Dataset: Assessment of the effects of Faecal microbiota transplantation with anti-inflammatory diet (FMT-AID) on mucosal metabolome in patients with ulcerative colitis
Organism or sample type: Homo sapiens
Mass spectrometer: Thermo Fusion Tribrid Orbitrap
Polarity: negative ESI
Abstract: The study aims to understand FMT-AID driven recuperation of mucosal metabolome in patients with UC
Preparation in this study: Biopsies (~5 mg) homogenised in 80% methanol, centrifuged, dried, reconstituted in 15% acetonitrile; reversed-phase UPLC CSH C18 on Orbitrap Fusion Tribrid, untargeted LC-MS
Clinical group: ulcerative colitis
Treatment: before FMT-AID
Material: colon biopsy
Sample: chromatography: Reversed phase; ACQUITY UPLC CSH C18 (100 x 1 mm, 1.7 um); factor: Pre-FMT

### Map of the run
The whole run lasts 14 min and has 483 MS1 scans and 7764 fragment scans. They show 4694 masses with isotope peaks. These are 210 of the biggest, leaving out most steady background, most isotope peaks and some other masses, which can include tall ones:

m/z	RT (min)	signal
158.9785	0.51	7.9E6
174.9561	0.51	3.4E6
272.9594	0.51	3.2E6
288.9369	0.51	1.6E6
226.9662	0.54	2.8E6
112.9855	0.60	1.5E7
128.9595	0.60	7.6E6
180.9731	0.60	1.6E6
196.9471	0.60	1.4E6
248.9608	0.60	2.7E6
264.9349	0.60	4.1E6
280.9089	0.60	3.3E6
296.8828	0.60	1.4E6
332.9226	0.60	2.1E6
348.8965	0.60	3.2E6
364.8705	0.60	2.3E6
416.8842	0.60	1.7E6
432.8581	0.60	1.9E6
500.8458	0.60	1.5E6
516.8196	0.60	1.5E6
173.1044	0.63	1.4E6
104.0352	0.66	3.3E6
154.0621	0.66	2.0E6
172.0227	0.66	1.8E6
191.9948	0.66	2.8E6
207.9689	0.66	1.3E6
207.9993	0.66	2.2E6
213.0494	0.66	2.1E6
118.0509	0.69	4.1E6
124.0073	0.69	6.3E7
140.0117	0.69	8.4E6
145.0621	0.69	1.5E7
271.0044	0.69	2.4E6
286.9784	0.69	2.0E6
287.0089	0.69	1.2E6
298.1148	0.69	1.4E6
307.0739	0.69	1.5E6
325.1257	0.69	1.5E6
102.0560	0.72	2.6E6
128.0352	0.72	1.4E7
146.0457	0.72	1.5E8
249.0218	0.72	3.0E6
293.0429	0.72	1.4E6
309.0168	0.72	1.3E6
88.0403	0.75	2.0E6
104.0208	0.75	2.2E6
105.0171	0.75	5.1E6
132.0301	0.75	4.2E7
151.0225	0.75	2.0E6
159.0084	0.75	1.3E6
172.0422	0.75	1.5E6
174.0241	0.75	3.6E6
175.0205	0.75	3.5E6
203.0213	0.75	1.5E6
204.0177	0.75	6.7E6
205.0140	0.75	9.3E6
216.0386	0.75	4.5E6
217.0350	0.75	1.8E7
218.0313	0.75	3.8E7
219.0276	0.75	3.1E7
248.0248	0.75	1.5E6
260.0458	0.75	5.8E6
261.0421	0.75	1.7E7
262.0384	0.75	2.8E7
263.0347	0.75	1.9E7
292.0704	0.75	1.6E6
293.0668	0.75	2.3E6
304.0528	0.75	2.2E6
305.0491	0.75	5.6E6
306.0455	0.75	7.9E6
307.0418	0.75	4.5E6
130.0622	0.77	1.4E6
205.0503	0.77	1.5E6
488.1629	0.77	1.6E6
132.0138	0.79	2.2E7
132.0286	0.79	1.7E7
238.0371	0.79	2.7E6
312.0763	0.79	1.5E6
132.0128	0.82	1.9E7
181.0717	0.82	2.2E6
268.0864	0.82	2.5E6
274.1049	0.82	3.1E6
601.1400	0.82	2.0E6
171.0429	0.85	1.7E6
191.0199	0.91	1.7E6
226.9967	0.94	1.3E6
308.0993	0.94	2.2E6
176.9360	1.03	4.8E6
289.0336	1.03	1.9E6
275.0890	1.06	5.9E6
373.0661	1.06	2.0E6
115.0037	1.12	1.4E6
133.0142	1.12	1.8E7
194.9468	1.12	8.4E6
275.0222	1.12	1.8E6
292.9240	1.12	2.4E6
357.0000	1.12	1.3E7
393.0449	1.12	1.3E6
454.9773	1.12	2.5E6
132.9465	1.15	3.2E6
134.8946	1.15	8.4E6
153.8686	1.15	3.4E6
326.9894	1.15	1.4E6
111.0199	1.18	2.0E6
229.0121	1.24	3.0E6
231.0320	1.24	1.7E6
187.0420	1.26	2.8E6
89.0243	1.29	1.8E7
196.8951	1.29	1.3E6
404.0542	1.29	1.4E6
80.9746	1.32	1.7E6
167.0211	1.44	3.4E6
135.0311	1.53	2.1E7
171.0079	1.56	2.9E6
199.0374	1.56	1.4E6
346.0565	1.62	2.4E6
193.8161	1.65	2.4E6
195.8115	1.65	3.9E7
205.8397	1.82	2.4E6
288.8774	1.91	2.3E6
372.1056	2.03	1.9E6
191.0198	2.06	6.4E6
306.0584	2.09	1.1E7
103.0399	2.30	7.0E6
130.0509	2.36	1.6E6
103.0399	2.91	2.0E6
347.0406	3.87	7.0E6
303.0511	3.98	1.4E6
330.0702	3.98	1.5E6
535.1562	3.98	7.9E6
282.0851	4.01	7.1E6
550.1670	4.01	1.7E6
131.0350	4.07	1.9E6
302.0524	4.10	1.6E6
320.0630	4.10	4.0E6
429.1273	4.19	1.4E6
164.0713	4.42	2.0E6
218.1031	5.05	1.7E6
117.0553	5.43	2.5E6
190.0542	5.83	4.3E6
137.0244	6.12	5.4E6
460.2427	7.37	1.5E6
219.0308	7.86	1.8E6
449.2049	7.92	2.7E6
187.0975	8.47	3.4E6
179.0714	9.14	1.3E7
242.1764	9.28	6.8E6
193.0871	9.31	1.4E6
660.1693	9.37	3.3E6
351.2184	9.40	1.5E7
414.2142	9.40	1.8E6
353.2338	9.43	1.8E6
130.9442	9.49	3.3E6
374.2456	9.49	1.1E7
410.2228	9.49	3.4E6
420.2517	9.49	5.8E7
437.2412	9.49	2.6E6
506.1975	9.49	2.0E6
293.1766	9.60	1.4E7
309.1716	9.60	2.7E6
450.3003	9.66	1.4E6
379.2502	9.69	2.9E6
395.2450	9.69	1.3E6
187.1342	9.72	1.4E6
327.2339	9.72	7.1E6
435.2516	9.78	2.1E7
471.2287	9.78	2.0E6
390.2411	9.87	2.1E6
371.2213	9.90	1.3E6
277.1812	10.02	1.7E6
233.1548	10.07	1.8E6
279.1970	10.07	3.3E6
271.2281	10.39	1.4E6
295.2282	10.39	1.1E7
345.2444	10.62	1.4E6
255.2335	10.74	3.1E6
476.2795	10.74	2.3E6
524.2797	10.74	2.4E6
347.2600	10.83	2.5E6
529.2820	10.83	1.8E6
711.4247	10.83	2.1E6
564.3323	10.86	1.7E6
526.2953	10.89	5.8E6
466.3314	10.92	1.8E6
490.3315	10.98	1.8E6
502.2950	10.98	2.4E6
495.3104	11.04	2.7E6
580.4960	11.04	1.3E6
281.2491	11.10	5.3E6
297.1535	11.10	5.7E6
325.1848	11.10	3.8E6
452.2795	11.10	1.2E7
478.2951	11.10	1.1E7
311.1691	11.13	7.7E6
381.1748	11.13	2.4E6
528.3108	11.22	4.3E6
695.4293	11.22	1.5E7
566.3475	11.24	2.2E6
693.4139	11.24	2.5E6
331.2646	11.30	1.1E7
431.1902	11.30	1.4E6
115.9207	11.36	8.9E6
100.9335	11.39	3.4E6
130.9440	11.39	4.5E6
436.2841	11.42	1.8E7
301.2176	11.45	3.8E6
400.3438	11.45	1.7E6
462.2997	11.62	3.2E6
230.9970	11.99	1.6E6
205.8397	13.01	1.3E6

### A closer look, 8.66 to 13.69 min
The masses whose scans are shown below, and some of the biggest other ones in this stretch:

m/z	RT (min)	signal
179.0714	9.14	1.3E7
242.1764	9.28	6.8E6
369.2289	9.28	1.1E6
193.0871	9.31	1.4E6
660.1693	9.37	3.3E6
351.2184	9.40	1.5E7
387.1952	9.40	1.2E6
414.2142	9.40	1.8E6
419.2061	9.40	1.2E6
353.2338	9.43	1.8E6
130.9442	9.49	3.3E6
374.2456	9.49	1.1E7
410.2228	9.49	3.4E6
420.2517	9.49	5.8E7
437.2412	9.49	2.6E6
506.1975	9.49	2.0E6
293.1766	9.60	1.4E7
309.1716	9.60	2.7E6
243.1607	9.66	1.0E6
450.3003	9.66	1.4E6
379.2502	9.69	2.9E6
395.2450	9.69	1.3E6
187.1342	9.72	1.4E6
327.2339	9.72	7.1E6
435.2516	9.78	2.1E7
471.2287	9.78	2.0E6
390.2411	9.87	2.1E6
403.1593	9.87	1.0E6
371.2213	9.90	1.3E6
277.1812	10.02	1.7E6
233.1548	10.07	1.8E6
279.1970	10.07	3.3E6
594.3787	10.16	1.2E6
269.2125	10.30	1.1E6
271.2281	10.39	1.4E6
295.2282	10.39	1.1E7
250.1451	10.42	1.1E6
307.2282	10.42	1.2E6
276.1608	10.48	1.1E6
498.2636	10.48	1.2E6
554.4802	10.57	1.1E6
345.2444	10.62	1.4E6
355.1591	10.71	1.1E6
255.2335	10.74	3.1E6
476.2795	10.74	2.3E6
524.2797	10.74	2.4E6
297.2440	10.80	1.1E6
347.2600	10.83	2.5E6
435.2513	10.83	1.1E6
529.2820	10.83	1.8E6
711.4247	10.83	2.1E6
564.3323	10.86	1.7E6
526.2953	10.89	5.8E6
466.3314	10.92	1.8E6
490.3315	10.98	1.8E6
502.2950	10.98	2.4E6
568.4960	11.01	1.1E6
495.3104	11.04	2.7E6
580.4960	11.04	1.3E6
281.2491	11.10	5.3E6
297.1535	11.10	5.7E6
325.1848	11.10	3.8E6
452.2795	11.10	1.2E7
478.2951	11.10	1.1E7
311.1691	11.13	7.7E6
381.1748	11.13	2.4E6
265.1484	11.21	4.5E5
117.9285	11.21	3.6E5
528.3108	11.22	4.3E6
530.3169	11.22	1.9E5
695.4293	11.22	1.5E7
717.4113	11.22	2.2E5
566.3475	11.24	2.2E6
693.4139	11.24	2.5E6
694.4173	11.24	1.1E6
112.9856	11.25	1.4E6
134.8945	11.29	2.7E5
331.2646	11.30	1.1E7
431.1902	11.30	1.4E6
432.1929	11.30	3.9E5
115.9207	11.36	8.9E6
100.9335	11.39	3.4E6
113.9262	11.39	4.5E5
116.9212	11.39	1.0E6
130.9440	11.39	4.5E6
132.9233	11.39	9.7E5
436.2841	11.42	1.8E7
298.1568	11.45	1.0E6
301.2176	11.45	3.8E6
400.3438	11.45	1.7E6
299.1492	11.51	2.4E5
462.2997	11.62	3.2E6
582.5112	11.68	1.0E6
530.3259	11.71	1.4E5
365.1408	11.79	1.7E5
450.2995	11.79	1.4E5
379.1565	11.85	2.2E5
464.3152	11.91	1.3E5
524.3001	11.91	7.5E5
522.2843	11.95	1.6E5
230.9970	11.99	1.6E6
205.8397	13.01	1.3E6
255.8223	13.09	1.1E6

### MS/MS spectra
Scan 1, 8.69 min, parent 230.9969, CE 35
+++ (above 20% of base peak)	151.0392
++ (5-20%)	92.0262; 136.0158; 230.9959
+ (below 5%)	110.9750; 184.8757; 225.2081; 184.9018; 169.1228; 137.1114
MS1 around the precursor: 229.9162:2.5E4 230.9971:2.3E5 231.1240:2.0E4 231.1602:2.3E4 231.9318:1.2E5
Likely formula C8H8O6S ([M-H]-, ion C8H7O6S-).
Annotated peaks:
- 92.0262 = C6H4O-•
- 136.0158 = C7H4O3-•
- 151.0392 = C8H7O3- (SO3 lost)
- 230.9959 = C8H7O6S- precursor
Structure candidates for C8H8O6S [M-H]-, most likely first:
- methyl-4-hydroxybenzoate O-sulfate, COC(=O)c1ccc(OS(=O)(=O)O)cc1: 0.49
- Vanillin-4-sulfate, COc1cc(C=O)ccc1OS(=O)(=O)O: 0.04
- COC(=O)c1cccc(OS(=O)(=O)O)c1 (in silico): 0.03
- something else: 0.44

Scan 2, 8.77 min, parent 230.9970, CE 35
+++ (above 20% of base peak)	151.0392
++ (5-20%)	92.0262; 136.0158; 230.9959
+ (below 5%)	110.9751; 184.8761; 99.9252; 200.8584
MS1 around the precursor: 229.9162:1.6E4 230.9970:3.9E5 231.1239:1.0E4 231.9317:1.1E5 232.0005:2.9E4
Likely formula C8H8O6S ([M-H]-, ion C8H7O6S-).
Annotated peaks:
- 92.0262 = C6H4O-•
- 136.0158 = C7H4O3-•
- 151.0392 = C8H7O3- (SO3 lost)
- 230.9959 = C8H7O6S- precursor
Structure candidates for C8H8O6S [M-H]-, most likely first:
- methyl-4-hydroxybenzoate O-sulfate, COC(=O)c1ccc(OS(=O)(=O)O)cc1: 0.49
- Vanillin-4-sulfate, COc1cc(C=O)ccc1OS(=O)(=O)O: 0.04
- COC(=O)c1cccc(OS(=O)(=O)O)c1 (in silico): 0.03
- something else: 0.44

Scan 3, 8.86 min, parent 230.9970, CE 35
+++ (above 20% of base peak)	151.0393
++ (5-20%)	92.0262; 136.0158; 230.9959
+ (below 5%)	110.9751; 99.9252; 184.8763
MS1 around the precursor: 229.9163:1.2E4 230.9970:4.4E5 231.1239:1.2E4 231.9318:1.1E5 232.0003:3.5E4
Likely formula C8H8O6S ([M-H]-, ion C8H7O6S-).
Annotated peaks:
- 92.0262 = C6H4O-•
- 136.0158 = C7H4O3-•
- 151.0393 = C8H7O3- (SO3 lost)
- 230.9959 = C8H7O6S- precursor
Structure candidates for C8H8O6S [M-H]-, most likely first:
- methyl-4-hydroxybenzoate O-sulfate, COC(=O)c1ccc(OS(=O)(=O)O)cc1: 0.49
- Vanillin-4-sulfate, COc1cc(C=O)ccc1OS(=O)(=O)O: 0.04
- COC(=O)c1cccc(OS(=O)(=O)O)c1 (in silico): 0.03
- something else: 0.44

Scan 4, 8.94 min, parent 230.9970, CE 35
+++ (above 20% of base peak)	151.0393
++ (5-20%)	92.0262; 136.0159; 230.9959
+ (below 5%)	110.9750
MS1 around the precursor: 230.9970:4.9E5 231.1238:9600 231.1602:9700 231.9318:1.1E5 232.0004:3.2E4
Likely formula C8H8O6S ([M-H]-, ion C8H7O6S-).
Annotated peaks:
- 92.0262 = C6H4O-•
- 136.0159 = C7H4O3-•
- 151.0393 = C8H7O3- (SO3 lost)
- 230.9959 = C8H7O6S- precursor
Structure candidates for C8H8O6S [M-H]-, most likely first:
- methyl-4-hydroxybenzoate O-sulfate, COC(=O)c1ccc(OS(=O)(=O)O)cc1: 0.49
- Vanillin-4-sulfate, COc1cc(C=O)ccc1OS(=O)(=O)O: 0.04
- COC(=O)c1cccc(OS(=O)(=O)O)c1 (in silico): 0.03
- something else: 0.44

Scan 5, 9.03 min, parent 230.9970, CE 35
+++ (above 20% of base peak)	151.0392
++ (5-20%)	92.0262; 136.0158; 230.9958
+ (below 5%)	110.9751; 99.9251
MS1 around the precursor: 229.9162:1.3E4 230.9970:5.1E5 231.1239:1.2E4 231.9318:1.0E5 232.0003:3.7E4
Likely formula C8H8O6S ([M-H]-, ion C8H7O6S-).
Annotated peaks:
- 92.0262 = C6H4O-•
- 136.0158 = C7H4O3-•
- 151.0392 = C8H7O3- (SO3 lost)
- 230.9958 = C8H7O6S- precursor
Structure candidates for C8H8O6S [M-H]-, most likely first:
- methyl-4-hydroxybenzoate O-sulfate, COC(=O)c1ccc(OS(=O)(=O)O)cc1: 0.49
- Vanillin-4-sulfate, COc1cc(C=O)ccc1OS(=O)(=O)O: 0.04
- COC(=O)c1cccc(OS(=O)(=O)O)c1 (in silico): 0.03
- something else: 0.44

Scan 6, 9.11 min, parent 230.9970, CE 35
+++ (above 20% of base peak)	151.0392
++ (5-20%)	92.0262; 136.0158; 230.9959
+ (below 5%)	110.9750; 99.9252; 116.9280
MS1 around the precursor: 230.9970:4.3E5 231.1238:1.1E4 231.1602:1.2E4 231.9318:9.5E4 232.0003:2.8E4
Likely formula C8H8O6S ([M-H]-, ion C8H7O6S-).
Annotated peaks:
- 92.0262 = C6H4O-•
- 136.0158 = C7H4O3-•
- 151.0392 = C8H7O3- (SO3 lost)
- 230.9959 = C8H7O6S- precursor
Structure candidates for C8H8O6S [M-H]-, most likely first:
- methyl-4-hydroxybenzoate O-sulfate, COC(=O)c1ccc(OS(=O)(=O)O)cc1: 0.49
- Vanillin-4-sulfate, COc1cc(C=O)ccc1OS(=O)(=O)O: 0.04
- COC(=O)c1cccc(OS(=O)(=O)O)c1 (in silico): 0.03
- something else: 0.44

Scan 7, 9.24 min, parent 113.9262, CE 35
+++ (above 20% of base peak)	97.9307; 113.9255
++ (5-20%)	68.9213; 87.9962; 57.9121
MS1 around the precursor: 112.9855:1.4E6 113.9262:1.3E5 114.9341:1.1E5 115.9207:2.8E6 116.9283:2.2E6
Reads as inorganic or metal-containing ion.

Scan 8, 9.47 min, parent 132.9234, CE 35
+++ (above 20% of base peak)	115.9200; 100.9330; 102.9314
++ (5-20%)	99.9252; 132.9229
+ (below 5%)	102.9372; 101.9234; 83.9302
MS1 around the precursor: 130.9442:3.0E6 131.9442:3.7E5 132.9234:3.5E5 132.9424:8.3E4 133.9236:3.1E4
Reads as inorganic or metal-containing ion.

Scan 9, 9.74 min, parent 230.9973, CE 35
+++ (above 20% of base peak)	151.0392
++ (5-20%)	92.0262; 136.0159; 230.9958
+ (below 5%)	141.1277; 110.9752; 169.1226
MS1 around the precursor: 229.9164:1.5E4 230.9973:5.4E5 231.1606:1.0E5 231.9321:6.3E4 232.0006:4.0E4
Likely formula C8H8O6S ([M-H]-, ion C8H7O6S-).
Annotated peaks:
- 92.0262 = C6H4O-•
- 136.0159 = C7H4O3-•
- 151.0392 = C8H7O3- (SO3 lost)
- 230.9958 = C8H7O6S- precursor
Structure candidates for C8H8O6S [M-H]-, most likely first:
- methyl-4-hydroxybenzoate O-sulfate, COC(=O)c1ccc(OS(=O)(=O)O)cc1: 0.49
- Vanillin-4-sulfate, COc1cc(C=O)ccc1OS(=O)(=O)O: 0.04
- COC(=O)c1cccc(OS(=O)(=O)O)c1 (in silico): 0.03
- something else: 0.44

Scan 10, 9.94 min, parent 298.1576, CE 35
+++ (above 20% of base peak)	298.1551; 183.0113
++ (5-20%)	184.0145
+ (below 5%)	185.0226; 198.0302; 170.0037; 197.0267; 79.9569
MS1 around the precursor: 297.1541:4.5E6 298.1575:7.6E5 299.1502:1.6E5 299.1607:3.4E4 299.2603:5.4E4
Likely formula C16H26O3S ([M-H]-, ion C16H25O3S-). Class: Benzene and substituted derivatives. The selected precursor is its M+1 isotope peak.

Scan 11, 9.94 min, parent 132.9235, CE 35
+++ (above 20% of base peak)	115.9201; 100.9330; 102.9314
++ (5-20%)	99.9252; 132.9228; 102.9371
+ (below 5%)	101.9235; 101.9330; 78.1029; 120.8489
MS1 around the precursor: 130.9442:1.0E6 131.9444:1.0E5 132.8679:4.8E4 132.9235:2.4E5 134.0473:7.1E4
Reads as inorganic or metal-containing ion.

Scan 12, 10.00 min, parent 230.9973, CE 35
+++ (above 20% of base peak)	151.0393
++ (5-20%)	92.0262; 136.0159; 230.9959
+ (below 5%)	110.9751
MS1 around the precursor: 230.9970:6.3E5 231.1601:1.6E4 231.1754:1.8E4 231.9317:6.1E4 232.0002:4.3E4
Likely formula C8H8O6S ([M-H]-, ion C8H7O6S-).
Annotated peaks:
- 92.0262 = C6H4O-•
- 136.0159 = C7H4O3-•
- 151.0393 = C8H7O3- (SO3 lost)
- 230.9959 = C8H7O6S- precursor
Structure candidates for C8H8O6S [M-H]-, most likely first:
- methyl-4-hydroxybenzoate O-sulfate, COC(=O)c1ccc(OS(=O)(=O)O)cc1: 0.49
- Vanillin-4-sulfate, COc1cc(C=O)ccc1OS(=O)(=O)O: 0.04
- COC(=O)c1cccc(OS(=O)(=O)O)c1 (in silico): 0.03
- something else: 0.44

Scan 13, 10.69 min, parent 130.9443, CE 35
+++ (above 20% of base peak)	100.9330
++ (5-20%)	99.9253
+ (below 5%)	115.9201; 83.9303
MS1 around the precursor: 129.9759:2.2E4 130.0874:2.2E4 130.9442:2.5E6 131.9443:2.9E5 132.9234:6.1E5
Reads as inorganic or metal-containing ion.

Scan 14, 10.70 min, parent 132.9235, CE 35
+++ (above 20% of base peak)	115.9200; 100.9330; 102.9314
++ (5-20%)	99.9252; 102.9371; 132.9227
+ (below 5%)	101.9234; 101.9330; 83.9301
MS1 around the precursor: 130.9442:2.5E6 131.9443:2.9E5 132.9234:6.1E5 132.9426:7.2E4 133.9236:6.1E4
Reads as inorganic or metal-containing ion.

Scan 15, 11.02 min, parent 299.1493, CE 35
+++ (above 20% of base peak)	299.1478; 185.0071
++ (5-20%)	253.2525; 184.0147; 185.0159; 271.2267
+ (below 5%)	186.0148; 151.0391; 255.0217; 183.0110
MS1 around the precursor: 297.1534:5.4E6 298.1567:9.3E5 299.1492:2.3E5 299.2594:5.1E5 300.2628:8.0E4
Best ion formula, uncertain: C16H25O3S-. The selected precursor is its M+2 isotope peak. The spectrum may be mixed.

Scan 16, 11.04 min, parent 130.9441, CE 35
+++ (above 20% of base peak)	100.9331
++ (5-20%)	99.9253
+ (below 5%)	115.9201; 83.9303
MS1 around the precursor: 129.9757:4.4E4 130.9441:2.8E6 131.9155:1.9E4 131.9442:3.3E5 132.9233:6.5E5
Reads as inorganic or metal-containing ion.

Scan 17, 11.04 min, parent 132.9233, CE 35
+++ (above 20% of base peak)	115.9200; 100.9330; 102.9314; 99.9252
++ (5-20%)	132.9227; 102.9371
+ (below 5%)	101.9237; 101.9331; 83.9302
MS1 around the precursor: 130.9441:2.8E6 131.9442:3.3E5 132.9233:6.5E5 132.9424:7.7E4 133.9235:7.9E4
Reads as inorganic or metal-containing ion.

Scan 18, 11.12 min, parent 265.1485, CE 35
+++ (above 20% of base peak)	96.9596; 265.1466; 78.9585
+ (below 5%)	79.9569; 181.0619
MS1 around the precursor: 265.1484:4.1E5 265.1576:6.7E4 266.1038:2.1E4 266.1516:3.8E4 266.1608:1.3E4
Likely Dodecyl sulfate, CCCCCCCCCCCCOS(=O)(=O)O or a close isomer (C12H26O4S, [M-H]-). Class: Organic sulfuric acids and derivatives.
Annotated peaks:
- 96.9596 = HO4S-
- 265.1466 = C12H25O4S- precursor

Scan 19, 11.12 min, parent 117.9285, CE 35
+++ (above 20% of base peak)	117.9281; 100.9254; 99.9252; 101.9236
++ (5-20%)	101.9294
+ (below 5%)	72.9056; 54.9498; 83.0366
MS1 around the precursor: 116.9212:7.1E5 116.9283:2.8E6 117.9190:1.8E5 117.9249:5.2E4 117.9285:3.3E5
Reads as inorganic or metal-containing ion. A better scan would help confirm this.

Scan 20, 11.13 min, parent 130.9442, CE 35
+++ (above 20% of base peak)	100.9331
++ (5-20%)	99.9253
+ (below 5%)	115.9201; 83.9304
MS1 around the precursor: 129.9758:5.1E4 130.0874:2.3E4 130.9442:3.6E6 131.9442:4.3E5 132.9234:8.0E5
Reads as inorganic or metal-containing ion.

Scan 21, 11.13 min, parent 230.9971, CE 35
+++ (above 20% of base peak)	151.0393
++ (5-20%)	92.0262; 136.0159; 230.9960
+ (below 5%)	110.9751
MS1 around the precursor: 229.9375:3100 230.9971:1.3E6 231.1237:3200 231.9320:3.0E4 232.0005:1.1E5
Likely formula C8H8O6S ([M-H]-, ion C8H7O6S-).
Annotated peaks:
- 92.0262 = C6H4O-•
- 136.0159 = C7H4O3-•
- 151.0393 = C8H7O3- (SO3 lost)
- 230.9960 = C8H7O6S- precursor
Structure candidates for C8H8O6S [M-H]-, most likely first:
- methyl-4-hydroxybenzoate O-sulfate, COC(=O)c1ccc(OS(=O)(=O)O)cc1: 0.49
- Vanillin-4-sulfate, COc1cc(C=O)ccc1OS(=O)(=O)O: 0.04
- COC(=O)c1cccc(OS(=O)(=O)O)c1 (in silico): 0.03
- something else: 0.44

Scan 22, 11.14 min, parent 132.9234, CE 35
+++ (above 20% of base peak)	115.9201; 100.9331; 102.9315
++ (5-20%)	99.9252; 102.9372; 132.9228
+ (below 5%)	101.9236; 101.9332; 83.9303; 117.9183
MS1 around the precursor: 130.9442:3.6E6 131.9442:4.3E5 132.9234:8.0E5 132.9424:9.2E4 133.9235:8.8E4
Reads as inorganic or metal-containing ion.

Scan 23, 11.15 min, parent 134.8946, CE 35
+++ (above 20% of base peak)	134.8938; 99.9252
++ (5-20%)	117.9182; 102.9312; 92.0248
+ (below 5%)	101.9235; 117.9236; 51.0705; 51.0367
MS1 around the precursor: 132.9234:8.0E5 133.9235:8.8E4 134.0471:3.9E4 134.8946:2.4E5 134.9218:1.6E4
Reads as inorganic or metal-containing ion.

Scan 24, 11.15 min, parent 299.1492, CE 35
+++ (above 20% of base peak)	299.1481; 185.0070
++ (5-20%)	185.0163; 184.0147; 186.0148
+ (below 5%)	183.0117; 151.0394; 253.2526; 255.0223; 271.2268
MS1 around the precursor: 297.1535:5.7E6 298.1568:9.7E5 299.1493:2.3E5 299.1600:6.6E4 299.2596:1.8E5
Best ion formula, uncertain: C16H25O3S-. The selected precursor is its M+2 isotope peak. The spectrum may be mixed.

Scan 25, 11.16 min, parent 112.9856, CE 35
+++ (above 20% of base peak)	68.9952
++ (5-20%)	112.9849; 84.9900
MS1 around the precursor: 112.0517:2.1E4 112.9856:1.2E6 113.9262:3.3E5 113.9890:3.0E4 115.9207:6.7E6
[M-H]- of C2HF3O2, probably Trifluoroacetic acid, O=C(O)C(F)(F)F. Class: Carboxylic acids and derivatives.
Annotated peaks:
- 68.9952 = CF3- (CO2 lost)
- 84.9900 = CF3O- (CO lost)
- 112.9849 = C2F3O2- precursor
Structure candidates for C2HF3O2 [M-H]-, most likely first:
- Trifluoroacetic acid, O=C(O)C(F)(F)F: 0.81
- something else: 0.19

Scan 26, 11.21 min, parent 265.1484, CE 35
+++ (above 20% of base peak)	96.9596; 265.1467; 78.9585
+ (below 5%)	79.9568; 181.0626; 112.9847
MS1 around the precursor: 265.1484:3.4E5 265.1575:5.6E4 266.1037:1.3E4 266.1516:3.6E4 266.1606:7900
Likely Dodecyl sulfate, CCCCCCCCCCCCOS(=O)(=O)O or a close isomer (C12H26O4S, [M-H]-). Class: Organic sulfuric acids and derivatives.
Annotated peaks:
- 96.9596 = HO4S-
- 265.1467 = C12H25O4S- precursor

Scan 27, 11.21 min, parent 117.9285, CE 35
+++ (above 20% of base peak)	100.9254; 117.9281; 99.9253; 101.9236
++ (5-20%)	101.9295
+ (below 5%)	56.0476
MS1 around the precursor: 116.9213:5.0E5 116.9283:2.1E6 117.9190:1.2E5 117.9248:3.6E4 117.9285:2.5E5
Reads as inorganic or metal-containing ion. A better scan would help confirm this.

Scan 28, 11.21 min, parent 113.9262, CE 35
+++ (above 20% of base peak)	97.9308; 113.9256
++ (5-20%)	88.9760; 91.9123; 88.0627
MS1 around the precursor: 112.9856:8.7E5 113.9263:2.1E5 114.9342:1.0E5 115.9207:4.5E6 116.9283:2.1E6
Reads as inorganic or metal-containing ion.

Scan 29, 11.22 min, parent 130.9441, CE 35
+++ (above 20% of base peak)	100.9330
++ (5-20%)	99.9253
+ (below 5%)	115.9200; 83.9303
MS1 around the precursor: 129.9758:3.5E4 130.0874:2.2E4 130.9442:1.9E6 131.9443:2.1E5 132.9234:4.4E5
Reads as inorganic or metal-containing ion.

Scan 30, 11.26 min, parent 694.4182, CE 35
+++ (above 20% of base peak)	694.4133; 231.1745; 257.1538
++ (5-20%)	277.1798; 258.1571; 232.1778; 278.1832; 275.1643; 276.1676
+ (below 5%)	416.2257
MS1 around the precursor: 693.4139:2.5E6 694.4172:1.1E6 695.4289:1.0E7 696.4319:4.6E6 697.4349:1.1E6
Likely formula C40H58N2O8 ([M-H]-, ion C40H57N2O8-). The selected precursor is its M+1 isotope peak.

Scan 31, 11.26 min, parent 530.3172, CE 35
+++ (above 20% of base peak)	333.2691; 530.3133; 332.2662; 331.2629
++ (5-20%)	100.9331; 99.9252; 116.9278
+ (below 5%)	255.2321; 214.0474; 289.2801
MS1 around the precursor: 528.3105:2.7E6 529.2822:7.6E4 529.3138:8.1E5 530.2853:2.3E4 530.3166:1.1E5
Probably LPE 22:4, C27H48NO7P, as [M-H]-. The selected precursor is its M+2 isotope peak.

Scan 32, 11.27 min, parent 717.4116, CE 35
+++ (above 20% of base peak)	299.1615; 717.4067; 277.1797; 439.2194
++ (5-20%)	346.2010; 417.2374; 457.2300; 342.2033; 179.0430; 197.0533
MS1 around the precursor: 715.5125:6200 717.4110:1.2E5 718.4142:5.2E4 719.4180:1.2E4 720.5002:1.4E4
Tentatively Antioxidant 697, CC(C)(C)c1cc(CCC(=O)OCCNC(=O)C(=O)NCCOC(=O)CCc2cc(C(C)(C)C)c(O)c(C(C)(C)C)c2)cc(C(C)(C)C)c1O (C40H60N2O8, [M+Na-2H]-). Class: Carboxylic acids and derivatives. Another ion of the same compound would help confirm this.
Annotated peaks:
- 179.0430 = C6H8N2NaO3-
- 197.0533 = C6H10N2NaO4-
- 277.1797 = C17H25O3-
- 299.1615 = C17H24NaO3-
- 342.2033 = C19H29NNaO3-
- 346.2010 = C20H28NO4-
- 717.4067 = C40H58N2NaO8- precursor

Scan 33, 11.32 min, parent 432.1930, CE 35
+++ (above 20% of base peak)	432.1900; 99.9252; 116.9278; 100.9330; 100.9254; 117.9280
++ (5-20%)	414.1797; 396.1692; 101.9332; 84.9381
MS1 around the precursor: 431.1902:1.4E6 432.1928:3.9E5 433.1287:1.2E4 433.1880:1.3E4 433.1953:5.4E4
Neutral losses: H2O to 414.1797, 2 H2O to 396.1692.

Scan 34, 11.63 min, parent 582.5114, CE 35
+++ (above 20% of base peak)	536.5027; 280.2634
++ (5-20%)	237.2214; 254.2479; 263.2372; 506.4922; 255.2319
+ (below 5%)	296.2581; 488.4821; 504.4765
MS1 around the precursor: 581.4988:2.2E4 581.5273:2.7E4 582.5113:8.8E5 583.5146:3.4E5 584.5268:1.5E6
Composition C35H68NO5-; not identified further. Class: Sphingolipids.
Annotated peaks:
- 237.2214 = C16H29O-
- 254.2479 = C16H32NO-
- 255.2319 = C16H31O2-
- 263.2372 = C18H31O-
- 280.2634 = C18H34NO-
- 296.2581 = C18H34NO2-
- 506.4922 = C33H64NO2- (C2H4O3 lost)
- 536.5027 = C34H66NO3- (CH2O2 lost)

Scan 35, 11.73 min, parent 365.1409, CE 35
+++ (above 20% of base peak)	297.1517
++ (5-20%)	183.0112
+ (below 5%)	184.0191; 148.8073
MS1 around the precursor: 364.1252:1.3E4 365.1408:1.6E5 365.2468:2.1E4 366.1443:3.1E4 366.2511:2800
Likely formula C16H26O3S ([M-H+HCOONa]-, ion C17H26NaO5S-). Class: Benzene and substituted derivatives. Another ion of the same compound would help confirm this.
Annotated peaks:
- 183.0112 = C8H7O3S-
- 297.1517 = C16H25O3S- (CHNaO2 lost)

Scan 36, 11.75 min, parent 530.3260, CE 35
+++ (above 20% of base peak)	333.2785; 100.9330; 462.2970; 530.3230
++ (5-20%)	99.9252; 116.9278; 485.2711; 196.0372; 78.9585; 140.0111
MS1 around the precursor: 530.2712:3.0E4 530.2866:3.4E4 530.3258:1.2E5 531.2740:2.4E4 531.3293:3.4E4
Level 3: LPE 22:3 | C27H50NO7P | [M-H]-.
Annotated peaks:
- 78.9585 = O3P-
- 140.0111 = C2H7NO4P-
- 196.0372 = C5H11NO5P-
- 333.2785 = C22H37O2-
- 462.2970 = C23H45NO6P- (C4H4O lost)
- 530.3230 = C27H49NO7P- precursor

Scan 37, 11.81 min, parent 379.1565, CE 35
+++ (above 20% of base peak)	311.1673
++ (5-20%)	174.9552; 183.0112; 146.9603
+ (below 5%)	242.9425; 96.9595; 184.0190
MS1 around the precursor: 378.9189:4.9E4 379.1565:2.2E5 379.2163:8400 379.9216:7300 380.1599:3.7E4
Likely formula C17H28O3S ([M-H+HCOONa]-, ion C18H28NaO5S-). Class: Benzene and substituted derivatives. Another ion of the same compound would help confirm this.
Annotated peaks:
- 183.0112 = C8H7O3S-
- 311.1673 = C17H27O3S- (CHNaO2 lost)

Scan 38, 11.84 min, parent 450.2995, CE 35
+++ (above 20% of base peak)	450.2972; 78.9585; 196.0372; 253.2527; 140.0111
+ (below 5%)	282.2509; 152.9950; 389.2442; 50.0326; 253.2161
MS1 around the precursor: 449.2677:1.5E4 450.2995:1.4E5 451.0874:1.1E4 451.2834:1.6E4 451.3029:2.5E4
Composition C22H45NO6P-; not identified further. Class: Glycerophospholipids.
Annotated peaks:
- 78.9585 = O3P-
- 140.0111 = C2H7NO4P-
- 152.9950 = C3H6O5P-
- 196.0372 = C5H11NO5P-
- 253.2161 = C16H29O2-
- 253.2527 = C17H33O-
- 389.2442 = C20H38O5P- (C2H7NO lost)
- 450.2972 = C22H45NO6P- precursor

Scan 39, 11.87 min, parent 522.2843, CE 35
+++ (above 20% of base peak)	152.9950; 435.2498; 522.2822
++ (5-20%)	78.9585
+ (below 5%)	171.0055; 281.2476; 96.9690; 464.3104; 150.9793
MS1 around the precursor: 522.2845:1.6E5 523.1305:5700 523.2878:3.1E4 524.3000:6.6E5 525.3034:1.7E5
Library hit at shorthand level: LPS 18:1 | C24H46NO9P | [M-H]-. (lysophosphatidylserine).
Annotated peaks:
- 78.9585 = O3P-
- 96.9690 = H2O4P-
- 152.9950 = C3H6O5P-
- 171.0055 = C3H8O6P-
- 435.2498 = C21H40O7P- (C3H5NO2 lost)
- 522.2822 = C24H45NO9P- precursor

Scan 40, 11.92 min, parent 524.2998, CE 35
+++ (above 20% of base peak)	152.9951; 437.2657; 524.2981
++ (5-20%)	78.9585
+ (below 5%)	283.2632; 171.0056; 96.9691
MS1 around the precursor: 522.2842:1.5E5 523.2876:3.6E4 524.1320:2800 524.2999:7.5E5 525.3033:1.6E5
C24H48NO9P, seen as [M-H]-: LPS 18:0. Class: lysophosphatidylserine.
Annotated peaks:
- 78.9585 = O3P-
- 152.9951 = C3H6O5P-
- 171.0056 = C3H8O6P-
- 283.2632 = C18H35O2-
- 437.2657 = C21H42O7P- (C3H5NO2 lost)
- 524.2981 = C24H47NO9P- precursor

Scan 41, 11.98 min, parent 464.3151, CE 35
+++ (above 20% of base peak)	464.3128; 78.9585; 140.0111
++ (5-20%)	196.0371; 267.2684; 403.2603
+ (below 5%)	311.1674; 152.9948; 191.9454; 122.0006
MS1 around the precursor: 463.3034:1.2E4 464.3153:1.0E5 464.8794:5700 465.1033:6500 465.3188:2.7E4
Composition C23H47NO6P-; not identified further. Class: Glycerophospholipids.
Annotated peaks:
- 78.9585 = O3P-
- 122.0006 = C2H5NO3P-
- 140.0111 = C2H7NO4P-
- 152.9948 = C3H6O5P-
- 196.0371 = C5H11NO5P-
- 267.2684 = C18H35O-
- 403.2603 = C21H40O5P- (C2H7NO lost)
- 464.3128 = C23H47NO6P- precursor

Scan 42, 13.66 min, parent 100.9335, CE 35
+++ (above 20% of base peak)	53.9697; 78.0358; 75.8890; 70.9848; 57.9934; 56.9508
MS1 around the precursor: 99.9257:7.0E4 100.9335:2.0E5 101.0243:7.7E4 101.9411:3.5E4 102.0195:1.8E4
Reads as inorganic or metal-containing ion.

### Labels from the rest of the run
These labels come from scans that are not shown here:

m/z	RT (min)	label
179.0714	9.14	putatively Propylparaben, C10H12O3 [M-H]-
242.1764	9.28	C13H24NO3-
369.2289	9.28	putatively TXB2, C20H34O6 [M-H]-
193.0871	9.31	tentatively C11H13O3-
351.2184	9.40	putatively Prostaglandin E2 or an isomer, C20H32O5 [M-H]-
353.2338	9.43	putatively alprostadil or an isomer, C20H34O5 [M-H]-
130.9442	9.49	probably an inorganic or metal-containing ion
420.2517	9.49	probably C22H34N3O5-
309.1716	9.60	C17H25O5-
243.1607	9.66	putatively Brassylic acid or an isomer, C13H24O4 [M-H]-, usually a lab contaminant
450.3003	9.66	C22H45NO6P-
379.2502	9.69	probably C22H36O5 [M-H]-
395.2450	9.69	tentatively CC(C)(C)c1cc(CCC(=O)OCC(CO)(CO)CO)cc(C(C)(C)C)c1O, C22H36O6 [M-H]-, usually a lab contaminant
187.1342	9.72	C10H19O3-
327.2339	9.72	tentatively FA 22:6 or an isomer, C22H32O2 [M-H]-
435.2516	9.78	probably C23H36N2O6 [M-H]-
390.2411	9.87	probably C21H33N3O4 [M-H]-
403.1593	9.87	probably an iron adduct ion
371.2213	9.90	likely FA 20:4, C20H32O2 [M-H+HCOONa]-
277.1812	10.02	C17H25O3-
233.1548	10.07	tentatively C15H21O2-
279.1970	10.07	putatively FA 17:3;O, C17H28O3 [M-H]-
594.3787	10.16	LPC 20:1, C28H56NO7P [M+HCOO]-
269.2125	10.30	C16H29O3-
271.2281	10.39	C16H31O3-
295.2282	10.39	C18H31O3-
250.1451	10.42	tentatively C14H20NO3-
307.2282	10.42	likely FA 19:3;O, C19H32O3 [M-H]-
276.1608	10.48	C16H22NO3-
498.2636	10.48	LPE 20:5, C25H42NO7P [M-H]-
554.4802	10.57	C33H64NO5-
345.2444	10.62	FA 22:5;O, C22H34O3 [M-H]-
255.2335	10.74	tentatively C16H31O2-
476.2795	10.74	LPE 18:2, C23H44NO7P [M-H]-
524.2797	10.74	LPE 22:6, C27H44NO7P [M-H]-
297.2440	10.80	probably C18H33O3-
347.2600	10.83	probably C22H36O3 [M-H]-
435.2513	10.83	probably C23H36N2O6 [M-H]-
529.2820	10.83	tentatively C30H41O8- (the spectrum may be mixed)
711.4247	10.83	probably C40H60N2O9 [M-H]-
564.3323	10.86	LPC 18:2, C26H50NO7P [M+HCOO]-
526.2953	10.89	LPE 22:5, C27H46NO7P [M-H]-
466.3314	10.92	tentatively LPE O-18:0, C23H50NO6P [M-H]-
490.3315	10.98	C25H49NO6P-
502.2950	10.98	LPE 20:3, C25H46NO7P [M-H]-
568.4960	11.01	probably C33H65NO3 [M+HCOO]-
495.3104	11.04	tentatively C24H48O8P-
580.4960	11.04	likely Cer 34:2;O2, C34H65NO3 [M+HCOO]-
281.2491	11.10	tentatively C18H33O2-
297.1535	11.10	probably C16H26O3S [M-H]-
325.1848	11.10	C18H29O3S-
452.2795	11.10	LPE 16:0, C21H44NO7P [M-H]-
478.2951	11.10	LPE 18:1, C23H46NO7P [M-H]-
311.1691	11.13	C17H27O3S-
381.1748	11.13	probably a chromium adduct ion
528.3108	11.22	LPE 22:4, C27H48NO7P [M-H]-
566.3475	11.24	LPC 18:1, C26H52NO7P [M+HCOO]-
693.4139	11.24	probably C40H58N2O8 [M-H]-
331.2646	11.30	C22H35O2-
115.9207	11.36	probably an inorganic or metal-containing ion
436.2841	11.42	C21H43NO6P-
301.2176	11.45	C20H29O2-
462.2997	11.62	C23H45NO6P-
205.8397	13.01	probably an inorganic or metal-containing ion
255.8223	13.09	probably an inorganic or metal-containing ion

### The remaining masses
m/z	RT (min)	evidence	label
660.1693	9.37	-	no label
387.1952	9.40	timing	probably [M+Cl]- of the molecule that gives 351.2184 (putatively Prostaglandin E2 or an isomer)
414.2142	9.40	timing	probably [M+NO3]- of the molecule that gives 351.2184 (putatively Prostaglandin E2 or an isomer)
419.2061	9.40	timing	probably [M-H+HCOONa]- of the molecule that gives 351.2184 (putatively Prostaglandin E2 or an isomer)
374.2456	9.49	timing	probably [M-H]- of the molecule that gives 420.2517 (C21H33N3O3)
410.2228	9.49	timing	probably [M+Cl]- of the molecule that gives 420.2517 (C21H33N3O3)
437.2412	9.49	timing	probably [M+NO3]- of the molecule that gives 420.2517 (C21H33N3O3)
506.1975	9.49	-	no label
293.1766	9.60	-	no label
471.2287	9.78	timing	probably [M+Cl]- of the molecule that gives 435.2516 (C23H36N2O6)
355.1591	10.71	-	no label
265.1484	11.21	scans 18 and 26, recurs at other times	likely Dodecyl sulfate or an isomer, C12H26O4S [M-H]-, usually a lab contaminant (perhaps background, or a peak's tail)
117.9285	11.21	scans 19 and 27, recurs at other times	probably an inorganic or metal-containing ion (perhaps background, or a peak's tail)
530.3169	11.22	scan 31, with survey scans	probably an isotope peak of 528.3108
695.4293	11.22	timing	probably [M-H]- of the molecule that gives 717.4113 (tentatively Antioxidant 697), usually a lab contaminant
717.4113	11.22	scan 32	tentatively Antioxidant 697, C40H60N2O8 [M+Na-2H]-, usually a lab contaminant
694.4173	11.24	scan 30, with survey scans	probably an isotope peak of 693.4139
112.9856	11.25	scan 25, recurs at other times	likely Trifluoroacetic acid, C2HF3O2 [M-H]-, usually a lab contaminant (perhaps background, or a peak's tail)
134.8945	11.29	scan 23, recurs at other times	probably an inorganic or metal-containing ion (perhaps background, or a peak's tail)
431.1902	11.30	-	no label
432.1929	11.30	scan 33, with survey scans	probably an isotope peak of 431.1902
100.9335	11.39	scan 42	probably an inorganic or metal-containing ion
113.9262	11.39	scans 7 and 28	probably an inorganic or metal-containing ion
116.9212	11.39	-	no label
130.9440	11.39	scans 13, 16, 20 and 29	probably an inorganic or metal-containing ion
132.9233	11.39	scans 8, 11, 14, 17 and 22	probably an inorganic or metal-containing ion
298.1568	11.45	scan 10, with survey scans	probably an isotope peak of 297.1535
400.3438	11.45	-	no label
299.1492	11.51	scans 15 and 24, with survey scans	probably an isotope peak of 297.1535
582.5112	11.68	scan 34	C35H68NO5-
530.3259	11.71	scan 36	LPE 22:3, C27H50NO7P [M-H]-
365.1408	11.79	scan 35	probably C16H26O3S [M-H+HCOONa]-
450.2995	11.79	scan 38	C22H45NO6P-
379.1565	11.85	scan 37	probably C17H28O3S [M-H+HCOONa]-
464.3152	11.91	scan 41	C23H47NO6P-
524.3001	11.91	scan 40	putatively LPS 18:0, C24H48NO9P [M-H]-
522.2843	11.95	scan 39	putatively LPS 18:1, C24H46NO9P [M-H]-
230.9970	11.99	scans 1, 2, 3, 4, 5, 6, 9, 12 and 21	probably C8H8O6S [M-H]-

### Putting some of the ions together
- At 9.40 min, 4 masses probably come from one molecule, putatively Prostaglandin E2 or an isomer (C20H32O5): 351.2184 [M-H]-, 387.1952 [M+Cl]-, 414.2142 [M+NO3]- and 419.2061 [M-H+HCOONa]-.
- At 9.49 min, 4 masses probably come from one molecule, C21H33N3O3: 420.2517 [M+HCOO]-, 374.2456 [M-H]-, 410.2228 [M+Cl]- and 437.2412 [M+NO3]-.
- At 9.78 min, 2 masses probably come from one molecule, C23H36N2O6: 435.2516 [M-H]- and 471.2287 [M+Cl]-.
- At 11.22 min, 2 masses probably come from one molecule, tentatively Antioxidant 697 (C40H60N2O8), usually a lab contaminant: 717.4113 [M+Na-2H]- and 695.4293 [M-H]-.